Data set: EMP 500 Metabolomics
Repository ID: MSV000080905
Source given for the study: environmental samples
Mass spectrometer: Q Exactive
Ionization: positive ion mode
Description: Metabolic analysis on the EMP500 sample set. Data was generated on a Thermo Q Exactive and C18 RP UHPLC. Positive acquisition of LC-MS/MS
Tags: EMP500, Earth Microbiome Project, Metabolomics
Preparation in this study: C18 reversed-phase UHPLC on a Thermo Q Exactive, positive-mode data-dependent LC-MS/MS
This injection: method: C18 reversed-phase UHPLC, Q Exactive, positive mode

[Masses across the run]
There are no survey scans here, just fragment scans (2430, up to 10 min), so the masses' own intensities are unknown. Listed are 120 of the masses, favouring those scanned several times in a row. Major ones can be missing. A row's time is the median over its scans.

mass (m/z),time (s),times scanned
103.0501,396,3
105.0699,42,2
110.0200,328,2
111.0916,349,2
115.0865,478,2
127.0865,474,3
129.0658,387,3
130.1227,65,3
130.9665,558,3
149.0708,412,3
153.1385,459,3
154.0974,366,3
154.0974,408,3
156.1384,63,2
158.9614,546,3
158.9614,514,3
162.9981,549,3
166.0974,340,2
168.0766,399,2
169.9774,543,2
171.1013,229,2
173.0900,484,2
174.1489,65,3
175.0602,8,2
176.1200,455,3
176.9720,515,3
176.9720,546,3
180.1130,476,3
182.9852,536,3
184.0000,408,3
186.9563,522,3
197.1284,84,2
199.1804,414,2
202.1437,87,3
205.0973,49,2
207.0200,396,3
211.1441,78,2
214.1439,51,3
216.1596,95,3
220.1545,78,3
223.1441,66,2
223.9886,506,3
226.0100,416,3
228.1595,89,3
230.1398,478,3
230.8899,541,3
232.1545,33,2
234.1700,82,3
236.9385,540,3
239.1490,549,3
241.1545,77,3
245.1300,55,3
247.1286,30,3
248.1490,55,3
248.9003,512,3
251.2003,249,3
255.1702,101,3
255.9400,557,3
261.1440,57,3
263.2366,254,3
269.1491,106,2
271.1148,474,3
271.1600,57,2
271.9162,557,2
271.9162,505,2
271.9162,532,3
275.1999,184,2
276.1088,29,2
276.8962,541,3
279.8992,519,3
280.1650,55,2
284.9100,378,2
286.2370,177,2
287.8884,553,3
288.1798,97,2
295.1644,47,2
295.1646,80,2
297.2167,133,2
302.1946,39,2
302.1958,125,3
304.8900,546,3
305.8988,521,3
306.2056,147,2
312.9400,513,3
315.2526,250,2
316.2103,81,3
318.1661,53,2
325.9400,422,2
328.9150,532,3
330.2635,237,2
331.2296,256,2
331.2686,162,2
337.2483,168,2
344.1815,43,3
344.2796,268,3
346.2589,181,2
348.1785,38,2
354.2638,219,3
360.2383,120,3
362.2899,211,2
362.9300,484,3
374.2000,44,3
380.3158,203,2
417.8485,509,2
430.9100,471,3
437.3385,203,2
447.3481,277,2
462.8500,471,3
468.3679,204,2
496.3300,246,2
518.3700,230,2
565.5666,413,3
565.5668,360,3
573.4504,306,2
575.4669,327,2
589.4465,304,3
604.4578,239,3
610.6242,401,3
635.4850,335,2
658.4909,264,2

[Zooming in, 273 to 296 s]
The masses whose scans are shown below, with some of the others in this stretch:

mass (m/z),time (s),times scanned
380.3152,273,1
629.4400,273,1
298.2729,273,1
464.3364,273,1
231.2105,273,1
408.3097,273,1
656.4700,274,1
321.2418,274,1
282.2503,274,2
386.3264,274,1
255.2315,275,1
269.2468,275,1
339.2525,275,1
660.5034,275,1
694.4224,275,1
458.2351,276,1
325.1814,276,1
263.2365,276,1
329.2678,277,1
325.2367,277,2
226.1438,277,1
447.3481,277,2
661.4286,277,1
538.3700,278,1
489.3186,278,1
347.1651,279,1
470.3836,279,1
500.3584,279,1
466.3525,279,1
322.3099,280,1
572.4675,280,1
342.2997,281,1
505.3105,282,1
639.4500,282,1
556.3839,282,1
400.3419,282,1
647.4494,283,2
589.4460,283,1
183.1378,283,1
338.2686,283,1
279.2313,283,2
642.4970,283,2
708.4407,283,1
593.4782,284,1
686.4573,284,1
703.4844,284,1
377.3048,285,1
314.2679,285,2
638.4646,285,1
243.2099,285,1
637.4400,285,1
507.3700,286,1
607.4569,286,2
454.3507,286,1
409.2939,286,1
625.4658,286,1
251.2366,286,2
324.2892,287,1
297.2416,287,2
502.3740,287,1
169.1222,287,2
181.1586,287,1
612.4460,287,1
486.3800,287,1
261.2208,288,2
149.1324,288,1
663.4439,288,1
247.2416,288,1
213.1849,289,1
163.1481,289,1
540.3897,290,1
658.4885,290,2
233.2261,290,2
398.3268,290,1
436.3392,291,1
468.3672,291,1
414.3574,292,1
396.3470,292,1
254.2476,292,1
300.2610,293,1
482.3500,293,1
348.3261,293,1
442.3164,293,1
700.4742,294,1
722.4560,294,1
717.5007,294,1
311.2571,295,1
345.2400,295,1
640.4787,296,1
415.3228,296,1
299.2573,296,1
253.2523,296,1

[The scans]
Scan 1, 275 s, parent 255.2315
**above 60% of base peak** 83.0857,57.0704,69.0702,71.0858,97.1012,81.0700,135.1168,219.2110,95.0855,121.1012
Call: Ion formula C16H31O2+; adduct and structure open. Confidence 1.00.
Annotated peaks:
  57.0704: C4H9+
  69.0702: C5H9+
  71.0858: C5H11+
  81.0700: C6H9+
  83.0857: C6H11+
  95.0855: C7H11+
  97.1012: C7H13+
  135.1168: C10H15+
  219.2110: C16H27+ (2 H2O lost)

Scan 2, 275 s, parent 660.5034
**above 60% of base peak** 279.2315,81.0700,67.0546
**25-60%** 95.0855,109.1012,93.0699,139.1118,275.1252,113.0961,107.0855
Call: Candidate ion formulas, none certain: C36H70NO9+ 0.72. If C36H70NO9+: fragment formulas: 279.2315 C18H31O2+, 139.1118 C9H15O+, 113.0961 C7H13O+, 109.1012 C8H13+, 107.0855 C8H11+, 95.0855 C7H11+, 93.0699 C7H9+, 81.0700 C6H9+, 67.0546 C5H7+.

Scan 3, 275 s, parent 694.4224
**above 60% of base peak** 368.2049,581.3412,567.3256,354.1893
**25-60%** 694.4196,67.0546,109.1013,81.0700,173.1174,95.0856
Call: Best ion formula, uncertain: C34H61N3NaO10+. Another ion of the same compound would help confirm this. Confidence 0.80.
Annotated peaks:
  67.0546: C5H7+
  81.0700: C6H9+
  95.0856: C7H11+
  109.1013: C8H13+
  173.1174: C9H17O3+
  694.4196: precursor

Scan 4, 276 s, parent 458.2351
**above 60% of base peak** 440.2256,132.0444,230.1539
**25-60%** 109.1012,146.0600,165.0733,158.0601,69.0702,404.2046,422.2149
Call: Best ion formula, uncertain: C26H36NO4S+. Confidence 0.61.
Annotated peaks:
  69.0702: C5H9+
  109.1012: C8H13+
  132.0444: C8H6NO+
  146.0600: C9H8NO+
  158.0601: C10H8NO+
  165.0733: C10H13S+
  230.1539: C15H20NO+
  404.2046: C26H30NOS+ (3 H2O lost)
  422.2149: C26H32NO2S+ (2 H2O lost)
  440.2256: C26H34NO3S+ (H2O lost)

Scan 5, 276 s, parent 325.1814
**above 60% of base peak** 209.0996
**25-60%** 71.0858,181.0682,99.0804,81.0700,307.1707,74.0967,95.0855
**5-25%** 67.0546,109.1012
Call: Ion C18H29O3S+, likely [M+H]+ of C18H28O3S; structure open. Confidence 0.78.
Annotated peaks:
  67.0546: C5H7+
  71.0858: C5H11+
  81.0700: C6H9+
  95.0855: C7H11+
  99.0804: C6H11O+
  109.1012: C8H13+
  181.0682: C10H13OS+
  209.0996: C12H17OS+

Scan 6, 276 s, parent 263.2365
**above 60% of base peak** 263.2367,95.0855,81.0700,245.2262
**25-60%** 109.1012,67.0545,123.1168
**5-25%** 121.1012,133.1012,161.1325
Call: Ion formula C18H31O+; adduct and structure open. Confidence 1.00.
Annotated peaks:
  67.0545: C5H7+
  81.0700: C6H9+
  95.0855: C7H11+
  109.1012: C8H13+
  123.1168: C9H15+
  133.1012: C10H13+
  161.1325: C12H17+
  245.2262: C18H29+ (H2O lost)
  263.2367: precursor

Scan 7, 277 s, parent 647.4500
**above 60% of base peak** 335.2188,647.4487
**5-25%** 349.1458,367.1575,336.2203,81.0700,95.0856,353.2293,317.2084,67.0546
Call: Small ions: 95.0856 C7H11+, 81.0700 C6H9+, 67.0546 C5H7+.

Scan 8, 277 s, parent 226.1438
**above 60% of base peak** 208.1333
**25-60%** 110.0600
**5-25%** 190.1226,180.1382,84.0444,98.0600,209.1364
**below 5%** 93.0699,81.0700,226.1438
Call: Ion formula C12H20NO3+; adduct and structure open. Confidence 1.00.
Annotated peaks:
  81.0700: C6H9+
  84.0444: C4H6NO+
  93.0699: C7H9+
  98.0600: C5H8NO+
  110.0600: C6H8NO+
  180.1382: C11H18NO+ (CH2O2 lost)
  190.1226: C12H16NO+ (2 H2O lost)
  208.1333: C12H18NO2+ (H2O lost)
  226.1438: precursor

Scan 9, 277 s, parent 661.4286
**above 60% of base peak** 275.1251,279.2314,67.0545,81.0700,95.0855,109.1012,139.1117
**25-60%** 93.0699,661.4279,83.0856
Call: Small ions: 109.1012 C8H13+, 95.0855 C7H11+, 93.0699 C7H9+, 83.0856 C6H11+, 81.0700 C6H9+, 67.0545 C5H7+.

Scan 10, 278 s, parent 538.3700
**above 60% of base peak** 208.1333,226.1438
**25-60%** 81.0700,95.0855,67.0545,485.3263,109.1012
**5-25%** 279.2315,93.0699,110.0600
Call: Small ions: 109.1012 C8H13+, 95.0855 C7H11+, 93.0699 C7H9+, 81.0700 C6H9+, 67.0545 C5H7+.

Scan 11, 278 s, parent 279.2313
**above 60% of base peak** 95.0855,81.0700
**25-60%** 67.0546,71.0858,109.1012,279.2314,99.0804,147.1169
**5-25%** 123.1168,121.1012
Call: Ion formula C18H31O2+; adduct and structure open. Confidence 1.00.
Annotated peaks:
  67.0546: C5H7+
  71.0858: C5H11+
  81.0700: C6H9+
  95.0855: C7H11+
  99.0804: C6H11O+
  109.1012: C8H13+
  123.1168: C9H15+
  147.1169: C11H15+
  279.2314: precursor

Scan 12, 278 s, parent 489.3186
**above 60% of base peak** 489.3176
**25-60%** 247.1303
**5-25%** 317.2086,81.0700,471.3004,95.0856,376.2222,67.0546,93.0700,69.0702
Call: Small ions: 95.0856 C7H11+, 93.0700 C7H9+, 81.0700 C6H9+, 69.0702 C5H9+, 67.0546 C5H7+. Candidate ion formulas, none certain: C27H46NaO6+ 0.16.

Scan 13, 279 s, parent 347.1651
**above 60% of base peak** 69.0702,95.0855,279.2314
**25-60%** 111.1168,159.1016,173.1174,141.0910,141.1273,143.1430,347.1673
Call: Ion C18H28NaO3S+, likely [M+Na]+ of C18H28O3S; structure open. Another ion of the same compound would help confirm this. Confidence 0.72.
Annotated peaks:
  69.0702: C5H9+
  95.0855: C7H11+
  111.1168: C8H15+
  141.0910: C8H13O2+
  141.1273: C9H17O+
  143.1430: C9H19O+
  159.1016: C8H15O3+
  173.1174: C9H17O3+
  347.1673: precursor

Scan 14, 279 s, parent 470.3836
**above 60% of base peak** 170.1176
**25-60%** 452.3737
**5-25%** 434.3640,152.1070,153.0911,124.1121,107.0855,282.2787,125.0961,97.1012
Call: Ion C27H52NO5+, likely [M+H]+ of C27H51NO5; structure open. Confidence 0.92.
Annotated peaks:
  97.1012: C7H13+
  107.0855: C8H11+
  124.1121: C8H14N+
  125.0961: C8H13O+
  152.1070: C9H14NO+
  153.0911: C9H13O2+
  170.1176: C9H16NO2+
  282.2787: C18H36NO+
  434.3640: C27H48NO3+ (2 H2O lost)
  452.3737: C27H50NO4+ (H2O lost)

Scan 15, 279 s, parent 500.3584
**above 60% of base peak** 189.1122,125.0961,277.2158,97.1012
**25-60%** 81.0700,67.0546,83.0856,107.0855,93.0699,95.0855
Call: Ion C27H50NO7+, likely [M+NH4]+ of C27H46O7; structure open. Confidence 0.75.
Annotated peaks:
  67.0546: C5H7+
  81.0700: C6H9+
  83.0856: C6H11+
  93.0699: C7H9+
  95.0855: C7H11+
  97.1012: C7H13+
  107.0855: C8H11+
  125.0961: C8H13O+
  189.1122: C9H17O4+
  277.2158: C18H29O2+

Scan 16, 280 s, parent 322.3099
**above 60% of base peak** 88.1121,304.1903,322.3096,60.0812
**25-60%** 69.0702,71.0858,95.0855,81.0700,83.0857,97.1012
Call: Ion C21H40NO+, likely [M+H]+ of C21H39NO; structure open. Confidence 0.76.
Possible structures for C21H39NO [M+H]+ (probability):
  N-propan-2-yloctadeca-9,12-dienamide, CCCCCC=CCC=CCCCCCCCC(=O)NC(C)C, p=10%
  CCCCCC=CCC=CCCCCCC(=O)NCCCCC (in silico), p=5%
  N-propyloctadeca-9,12-dienamide, CCCCCC=CCC=CCCCCCCCC(=O)NCCC, p=4%
  none of these, p=81%
Annotated peaks:
  60.0812: C3H10N+
  69.0702: C5H9+
  71.0858: C5H11+
  81.0700: C6H9+
  83.0857: C6H11+
  88.1121: C5H14N+
  95.0855: C7H11+
  97.1012: C7H13+
  322.3096: precursor

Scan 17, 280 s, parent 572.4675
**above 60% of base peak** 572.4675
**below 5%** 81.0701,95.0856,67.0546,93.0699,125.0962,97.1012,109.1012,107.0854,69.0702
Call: Candidate ion formulas, none certain: C36H62NO4+ 0.84. If C36H62NO4+: fragment formulas: 125.0962 C8H13O+, 109.1012 C8H13+, 107.0854 C8H11+, 97.1012 C7H13+, 95.0856 C7H11+, 93.0699 C7H9+, 81.0701 C6H9+, 69.0702 C5H9+, 67.0546 C5H7+.

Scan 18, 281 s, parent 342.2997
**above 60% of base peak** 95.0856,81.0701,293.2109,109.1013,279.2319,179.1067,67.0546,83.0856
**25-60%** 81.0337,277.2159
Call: Ion formula C20H40NO3+; adduct and structure open. Confidence 1.00.
Annotated peaks:
  67.0546: C5H7+
  81.0337: C5H5O+
  81.0701: C6H9+
  83.0856: C6H11+
  95.0856: C7H11+
  109.1013: C8H13+
  179.1067: C11H15O2+
  279.2319: C18H31O2+

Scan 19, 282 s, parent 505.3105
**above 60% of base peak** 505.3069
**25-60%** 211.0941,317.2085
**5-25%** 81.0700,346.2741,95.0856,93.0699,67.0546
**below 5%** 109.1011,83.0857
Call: Small ions: 109.1011 C8H13+, 95.0856 C7H11+, 93.0699 C7H9+, 83.0857 C6H11+, 81.0700 C6H9+, 67.0546 C5H7+.

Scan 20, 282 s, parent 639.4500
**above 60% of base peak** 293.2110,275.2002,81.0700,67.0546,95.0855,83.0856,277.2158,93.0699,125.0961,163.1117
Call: Small ions: 95.0855 C7H11+, 93.0699 C7H9+, 83.0856 C6H11+, 81.0700 C6H9+, 67.0546 C5H7+.

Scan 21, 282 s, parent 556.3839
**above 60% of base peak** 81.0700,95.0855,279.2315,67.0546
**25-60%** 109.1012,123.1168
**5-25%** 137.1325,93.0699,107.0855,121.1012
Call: Best ion formula, uncertain: C30H54NO8+. Confidence 0.59.
Annotated peaks:
  67.0546: C5H7+
  81.0700: C6H9+
  93.0699: C7H9+
  95.0855: C7H11+
  107.0855: C8H11+
  109.1012: C8H13+
  123.1168: C9H15+
  137.1325: C10H17+
  279.2315: C18H31O2+

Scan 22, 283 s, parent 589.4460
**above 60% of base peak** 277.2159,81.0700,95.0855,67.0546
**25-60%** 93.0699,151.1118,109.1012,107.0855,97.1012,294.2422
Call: Ion formula C36H61O6+; adduct and structure open. Confidence 0.99.
Annotated peaks:
  67.0546: C5H7+
  81.0700: C6H9+
  93.0699: C7H9+
  95.0855: C7H11+
  97.1012: C7H13+
  107.0855: C8H11+
  109.1012: C8H13+
  151.1118: C10H15O+
  277.2159: C18H29O2+

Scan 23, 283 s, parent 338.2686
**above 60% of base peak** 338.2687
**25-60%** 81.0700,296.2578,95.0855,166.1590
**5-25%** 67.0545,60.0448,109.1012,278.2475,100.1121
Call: Ion formula C20H36NO3+; adduct and structure open. Confidence 1.00.
Annotated peaks:
  60.0448: C2H6NO+
  67.0545: C5H7+
  81.0700: C6H9+
  95.0855: C7H11+
  100.1121: C6H14N+
  109.1012: C8H13+
  166.1590: C11H20N+
  278.2475: C18H32NO+ (C2H4O2 lost)
  296.2578: C18H34NO2+ (C2H2O lost)
  338.2687: precursor

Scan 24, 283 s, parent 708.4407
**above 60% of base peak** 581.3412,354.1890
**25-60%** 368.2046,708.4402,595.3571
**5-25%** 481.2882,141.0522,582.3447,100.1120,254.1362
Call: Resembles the [M+Na]+ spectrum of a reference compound (CCC(C)C1C(=O)OC(C(C)C)C(=O)N(C)C(C(C)C)C(=O)OC(C(C)C)C(=O)N(C)C(C(C)C)C(=O)OC(CC(C)C)C(=O)N1C, m/z 690.4300); the precursor differs by +H2O. 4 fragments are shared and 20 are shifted. Ion formula C35H63N3NaO10+. Treat the relationship as a lead only.
Annotated peaks:
  100.1120: C6H14N+
  141.0522: C5H10NaO3+
  708.4402: precursor

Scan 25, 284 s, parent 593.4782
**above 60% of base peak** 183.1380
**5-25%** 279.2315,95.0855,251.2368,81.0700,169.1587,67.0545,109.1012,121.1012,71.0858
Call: Ion formula C36H65O6+; adduct and structure open. Confidence 0.99.
Annotated peaks:
  67.0545: C5H7+
  71.0858: C5H11+
  81.0700: C6H9+
  95.0855: C7H11+
  109.1012: C8H13+
  169.1587: C11H21O+
  183.1380: C11H19O2+
  251.2368: C17H31O+
  279.2315: C18H31O2+

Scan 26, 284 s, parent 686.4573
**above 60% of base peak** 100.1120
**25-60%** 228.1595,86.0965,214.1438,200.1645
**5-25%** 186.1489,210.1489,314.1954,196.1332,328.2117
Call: Ion C35H64N3O10+, likely [M+H]+ of C35H63N3O10; structure open. Confidence 0.94.
Annotated peaks:
  86.0965: C5H12N+
  100.1120: C6H14N+
  186.1489: C10H20NO2+
  196.1332: C11H18NO2+
  200.1645: C11H22NO2+
  210.1489: C12H20NO2+
  214.1438: C11H20NO3+
  228.1595: C12H22NO3+
  314.1954: C16H28NO5+
  328.2117: C17H30NO5+

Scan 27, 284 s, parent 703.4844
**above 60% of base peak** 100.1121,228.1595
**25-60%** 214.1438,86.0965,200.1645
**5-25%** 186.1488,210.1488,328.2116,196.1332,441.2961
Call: Comes out with scan 26, and together they fit one molecule, C35H63N3O10, as [M+H]+ there and [M+NH4]+ here. So this ion is probably C35H67N4O10+.
Annotated peaks:
  86.0965: C5H12N+
  100.1121: C6H14N+
  186.1488: C10H20NO2+
  196.1332: C11H18NO2+
  200.1645: C11H22NO2+
  210.1488: C12H20NO2+
  214.1438: C11H20NO3+
  228.1595: C12H22NO3+
  328.2116: C17H30NO5+
  441.2961: C23H41N2O6+

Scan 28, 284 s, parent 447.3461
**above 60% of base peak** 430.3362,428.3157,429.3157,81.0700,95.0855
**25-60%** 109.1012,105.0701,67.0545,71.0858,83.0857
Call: Small ions: 109.1012 C8H13+, 105.0701 C8H9+, 95.0855 C7H11+, 83.0857 C6H11+, 81.0700 C6H9+, 71.0858 C5H11+, 67.0545 C5H7+.

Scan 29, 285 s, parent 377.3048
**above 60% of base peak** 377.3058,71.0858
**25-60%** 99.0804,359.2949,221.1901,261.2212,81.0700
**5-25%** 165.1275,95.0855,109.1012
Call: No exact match. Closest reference: FA 20:3 ([M+H-H2O]+ 289.2526), shifted by +88.0524 (+C4H8O2). (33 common, 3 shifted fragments) That gives C24H41O3+. The link is tentative.
Annotated peaks:
  71.0858: C5H11+
  81.0700: C6H9+
  95.0855: C7H11+
  99.0804: C6H11O+
  109.1012: C8H13+
  359.2949: C24H39O2+ (H2O lost)
  377.3058: precursor

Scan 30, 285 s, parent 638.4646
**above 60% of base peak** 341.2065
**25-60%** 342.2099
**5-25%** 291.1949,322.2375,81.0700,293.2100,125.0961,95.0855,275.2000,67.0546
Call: Small ions: 95.0855 C7H11+, 81.0700 C6H9+, 67.0546 C5H7+.

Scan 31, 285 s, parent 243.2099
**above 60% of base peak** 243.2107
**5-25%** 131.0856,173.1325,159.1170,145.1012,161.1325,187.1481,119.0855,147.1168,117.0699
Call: Ion formula C18H27+; adduct and structure open. Confidence 1.00.
Possible structures for C18H28O [M+H-H2O]+ (probability):
  CCC=CCC=CCC=CC=CC(O)CC=CCC (in silico), p=4%
  CCC=CCC=CC=CC(O)CC=CCC=CCC (in silico), p=3%
  CCC=CCC=CCC=CCC=CC=CC(O)CC (in silico), p=3%
  none of these, p=90%
Annotated peaks:
  117.0699: C9H9+
  119.0855: C9H11+
  131.0856: C10H11+
  145.1012: C11H13+ (C7H14 lost)
  147.1168: C11H15+ (C7H12 lost)
  159.1170: C12H15+ (C6H12 lost)
  161.1325: C12H17+ (C6H10 lost)
  173.1325: C13H17+ (C5H10 lost)
  187.1481: C14H19+ (C4H8 lost)
  243.2107: precursor

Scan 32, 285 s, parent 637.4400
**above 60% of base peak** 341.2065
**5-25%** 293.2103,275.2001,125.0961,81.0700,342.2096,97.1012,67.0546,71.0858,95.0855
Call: Best ion formula, uncertain: C35H61N2O8+. A better scan would help confirm this. Confidence 0.76.
Annotated peaks:
  67.0546: C5H7+
  71.0858: C5H11+
  81.0700: C6H9+
  95.0855: C7H11+
  97.1012: C7H13+
  125.0961: C8H13O+
  275.2001: C18H27O2+
  293.2103: C18H29O3+
  341.2065: C17H29N2O5+

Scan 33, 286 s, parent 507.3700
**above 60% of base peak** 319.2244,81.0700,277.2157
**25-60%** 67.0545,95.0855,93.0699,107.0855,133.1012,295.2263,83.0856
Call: Ion formula C30H51O6+; adduct and structure open. Confidence 0.98.
Annotated peaks:
  67.0545: C5H7+
  81.0700: C6H9+
  83.0856: C6H11+
  93.0699: C7H9+
  95.0855: C7H11+
  107.0855: C8H11+
  133.1012: C10H13+
  277.2157: C18H29O2+
  295.2263: C18H31O3+

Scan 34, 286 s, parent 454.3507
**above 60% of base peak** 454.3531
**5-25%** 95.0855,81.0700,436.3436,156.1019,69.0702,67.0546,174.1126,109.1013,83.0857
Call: Best ion formula, uncertain: C26H48NO5+. Confidence 0.83.
Possible structures for C26H44O5 [M+NH4]+ (probability):
  CCCCCCCCC=CCCCCCCCC=C1CC(CO)(COC(C)=O)OC1=O, p=18%
  none of these, p=82%
Annotated peaks:
  67.0546: C5H7+
  69.0702: C5H9+
  81.0700: C6H9+
  83.0857: C6H11+
  95.0855: C7H11+
  109.1013: C8H13+
  156.1019: C8H14NO2+
  174.1126: C8H16NO3+
  436.3436: C26H46NO4+ (H2O lost)
  454.3531: precursor

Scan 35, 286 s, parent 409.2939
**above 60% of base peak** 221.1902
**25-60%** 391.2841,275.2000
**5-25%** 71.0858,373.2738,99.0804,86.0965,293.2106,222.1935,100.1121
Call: Precursor loses H2O to 391.2841, 2 H2O to 373.2738. Small ions: 100.1121 C6H14N+, 86.0965 C5H12N+, 71.0858 C5H11+.

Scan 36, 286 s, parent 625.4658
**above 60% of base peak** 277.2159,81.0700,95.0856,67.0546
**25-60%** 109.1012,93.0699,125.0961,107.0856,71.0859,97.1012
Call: Ion formula C36H65O8+; adduct and structure open. Confidence 0.96.
Annotated peaks:
  67.0546: C5H7+
  71.0859: C5H11+
  81.0700: C6H9+
  93.0699: C7H9+
  95.0856: C7H11+
  97.1012: C7H13+
  107.0856: C8H11+
  109.1012: C8H13+
  125.0961: C8H13O+
  277.2159: C18H29O2+

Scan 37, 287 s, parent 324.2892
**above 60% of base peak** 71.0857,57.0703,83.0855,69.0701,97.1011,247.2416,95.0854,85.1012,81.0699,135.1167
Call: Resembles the [M+H]+ spectrum of FA 18:1 amide (m/z 282.2791); the precursor differs by +C2H2O. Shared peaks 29, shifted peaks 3. That gives C20H37NO2 ([M+H]+). Probably an acetyl group added; the site is not known. Treat the relationship as a lead only.
Annotated peaks:
  57.0703: C4H9+
  69.0701: C5H9+
  71.0857: C5H11+
  81.0699: C6H9+
  83.0855: C6H11+
  85.1012: C6H13+
  95.0854: C7H11+
  97.1011: C7H13+
  135.1167: C10H15+
  247.2416: C18H31+ (C2H7NO2 lost)

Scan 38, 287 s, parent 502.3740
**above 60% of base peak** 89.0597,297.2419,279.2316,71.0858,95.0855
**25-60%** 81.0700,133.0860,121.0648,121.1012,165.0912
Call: [M+NH4]+ of C27H48O7; a weak lead is CCCCCCCCCc1ccc(OCCOCCOCCOCCOCCOCCO)cc1 or something close to it. A better scan would help confirm this. Confidence 0.51.
Possible structures for C27H48O7 [M+NH4]+ (probability):
  CCCCCCCCCc1ccc(OCCOCCOCCOCCOCCOCCO)cc1, p=15%
  CCCCCCC(C)(C)c1ccc(OCCOCCOCCOCCOCCOCCO)cc1, p=5%
  CCCCCCCCCc1ccccc1OCCOCCOCCOCCOCCOCCO, p=3%
  none of these, p=77%
Annotated peaks:
  71.0858: C5H11+
  81.0700: C6H9+
  95.0855: C7H11+
  121.0648: C8H9O+
  165.0912: C10H13O2+
  279.2316: C18H31O2+
  297.2419: C18H33O3+

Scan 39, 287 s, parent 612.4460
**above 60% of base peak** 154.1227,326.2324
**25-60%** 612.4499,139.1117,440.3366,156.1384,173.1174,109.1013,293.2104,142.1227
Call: Best ion formula, uncertain: C34H62NO8+. Confidence 0.57.
Annotated peaks:
  109.1013: C8H13+
  139.1117: C9H15O+
  142.1227: C8H16NO+
  154.1227: C9H16NO+
  156.1384: C9H18NO+
  173.1174: C9H17O3+
  293.2104: C18H29O3+
  326.2324: C18H32NO4+
  440.3366: C25H46NO5+
  612.4499: precursor

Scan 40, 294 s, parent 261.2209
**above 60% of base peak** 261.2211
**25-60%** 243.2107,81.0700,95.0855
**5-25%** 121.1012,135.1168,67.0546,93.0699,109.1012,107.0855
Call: Tentatively the lipid FA 18:3 (C18H30O2, [M+H-H2O]+). Confidence 0.53.
Annotated peaks:
  67.0546: C5H7+
  81.0700: C6H9+
  93.0699: C7H9+
  95.0855: C7H11+
  107.0855: C8H11+
  109.1012: C8H13+
  135.1168: C10H15+
  243.2107: C18H27+ (H2O lost)
  261.2211: precursor

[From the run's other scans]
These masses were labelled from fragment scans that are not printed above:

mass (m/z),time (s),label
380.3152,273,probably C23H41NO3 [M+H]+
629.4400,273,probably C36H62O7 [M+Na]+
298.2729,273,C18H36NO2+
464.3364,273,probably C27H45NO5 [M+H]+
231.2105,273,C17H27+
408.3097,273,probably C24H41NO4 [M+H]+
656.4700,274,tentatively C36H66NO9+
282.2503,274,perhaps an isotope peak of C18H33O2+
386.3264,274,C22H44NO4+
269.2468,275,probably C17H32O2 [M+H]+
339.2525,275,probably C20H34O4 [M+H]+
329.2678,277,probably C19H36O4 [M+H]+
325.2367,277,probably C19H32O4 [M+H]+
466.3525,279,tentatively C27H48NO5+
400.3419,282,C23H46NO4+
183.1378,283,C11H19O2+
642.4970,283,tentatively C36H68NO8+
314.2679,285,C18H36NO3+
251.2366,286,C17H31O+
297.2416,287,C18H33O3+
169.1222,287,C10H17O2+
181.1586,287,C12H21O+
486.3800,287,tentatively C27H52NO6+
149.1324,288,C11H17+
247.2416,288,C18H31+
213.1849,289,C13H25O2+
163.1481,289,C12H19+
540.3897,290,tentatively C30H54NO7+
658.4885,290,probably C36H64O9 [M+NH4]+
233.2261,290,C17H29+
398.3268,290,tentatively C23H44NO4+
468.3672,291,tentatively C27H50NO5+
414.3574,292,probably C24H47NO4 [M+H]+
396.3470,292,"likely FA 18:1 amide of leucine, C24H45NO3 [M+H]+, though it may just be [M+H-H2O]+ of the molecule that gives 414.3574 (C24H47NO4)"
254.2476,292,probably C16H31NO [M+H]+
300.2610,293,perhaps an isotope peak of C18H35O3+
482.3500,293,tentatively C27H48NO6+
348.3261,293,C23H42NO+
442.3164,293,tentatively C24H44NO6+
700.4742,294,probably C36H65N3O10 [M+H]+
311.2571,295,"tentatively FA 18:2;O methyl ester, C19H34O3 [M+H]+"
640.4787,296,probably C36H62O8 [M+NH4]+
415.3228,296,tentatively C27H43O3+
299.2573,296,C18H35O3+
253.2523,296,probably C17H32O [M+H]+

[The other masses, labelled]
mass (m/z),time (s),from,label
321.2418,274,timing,probably [M+H-H2O]+ of the molecule that gives 339.2525 (C20H34O4)
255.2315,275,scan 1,C16H31O2+
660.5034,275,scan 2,unknown
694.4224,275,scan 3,tentatively C34H61N3NaO10+
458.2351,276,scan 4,tentatively C26H36NO4S+
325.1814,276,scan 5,probably C18H28O3S [M+H]+
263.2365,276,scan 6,C18H31O+
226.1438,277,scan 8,C12H20NO3+
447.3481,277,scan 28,unknown
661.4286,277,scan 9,unknown
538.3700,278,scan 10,unknown
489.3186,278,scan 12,unknown
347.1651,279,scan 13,probably C18H28O3S [M+Na]+
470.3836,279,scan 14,probably C27H51NO5 [M+H]+
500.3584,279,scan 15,probably C27H46O7 [M+NH4]+
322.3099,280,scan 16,probably C21H39NO [M+H]+
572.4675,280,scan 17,unknown
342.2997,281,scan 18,C20H40NO3+
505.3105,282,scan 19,unknown
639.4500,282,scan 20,unknown
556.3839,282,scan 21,tentatively C30H54NO8+
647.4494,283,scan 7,unknown
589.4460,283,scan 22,C36H61O6+
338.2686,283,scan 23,C20H36NO3+
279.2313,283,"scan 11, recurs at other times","C18H31O2+ (perhaps background, or a peak's tail)"
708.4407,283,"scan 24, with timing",probably [M+Na]+ of the molecule that gives 686.4573 (C35H63N3O10)
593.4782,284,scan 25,C36H65O6+
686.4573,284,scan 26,probably C35H63N3O10 [M+H]+
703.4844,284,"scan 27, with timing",probably [M+NH4]+ of the molecule that gives 686.4573 (C35H63N3O10)
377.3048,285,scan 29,C24H41O3+
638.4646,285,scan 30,unknown
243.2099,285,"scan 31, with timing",probably [M+H-2H2O]+ of the molecule that gives 261.2208 (tentatively FA 18:3)
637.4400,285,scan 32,tentatively C35H61N2O8+
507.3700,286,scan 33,C30H51O6+
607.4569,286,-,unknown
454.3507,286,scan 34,tentatively C26H48NO5+
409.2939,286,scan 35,unknown
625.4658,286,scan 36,C36H65O8+
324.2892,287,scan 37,probably C20H37NO2 [M+H]+
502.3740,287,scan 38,"tentatively CCCCCCCCCc1ccc(OCCOCCOCCOCCOCCOCCO)cc1 or an isomer, C27H48O7 [M+NH4]+, usually a lab contaminant"
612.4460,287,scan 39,tentatively C34H62NO8+
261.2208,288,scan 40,"tentatively FA 18:3, C18H30O2 [M+H-H2O]+"
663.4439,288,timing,probably [M+Na]+ of the molecule that gives 658.4885 (C36H64O9)
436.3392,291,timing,probably [M+Na]+ of the molecule that gives 414.3574 (C24H47NO4)
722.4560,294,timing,probably [M+Na]+ of the molecule that gives 700.4742 (C36H65N3O10)
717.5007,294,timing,probably [M+NH4]+ of the molecule that gives 700.4742 (C36H65N3O10)
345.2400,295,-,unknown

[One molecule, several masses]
- At 275 s, 2 masses probably come from one molecule, C20H34O4: 339.2525 [M+H]+ and 321.2418 [M+H-H2O]+.
- At 284 s, 3 masses probably come from one molecule, C35H63N3O10: 686.4573 [M+H]+, 708.4407 [M+Na]+ and 703.4844 [M+NH4]+.
- At 288 s, 2 masses probably come from one molecule, tentatively FA 18:3 (C18H30O2): 261.2208 [M+H-H2O]+ and 243.2099 [M+H-2H2O]+.
- At 290 s, 2 masses probably come from one molecule, C36H64O9: 658.4885 [M+NH4]+ and 663.4439 [M+Na]+.
- At 292 s, 2 masses probably come from one molecule, C24H47NO4: 414.3574 [M+H]+ and 436.3392 [M+Na]+.
- At 294 s, 3 masses probably come from one molecule, C36H65N3O10: 700.4742 [M+H]+, 722.4560 [M+Na]+ and 717.5007 [M+NH4]+.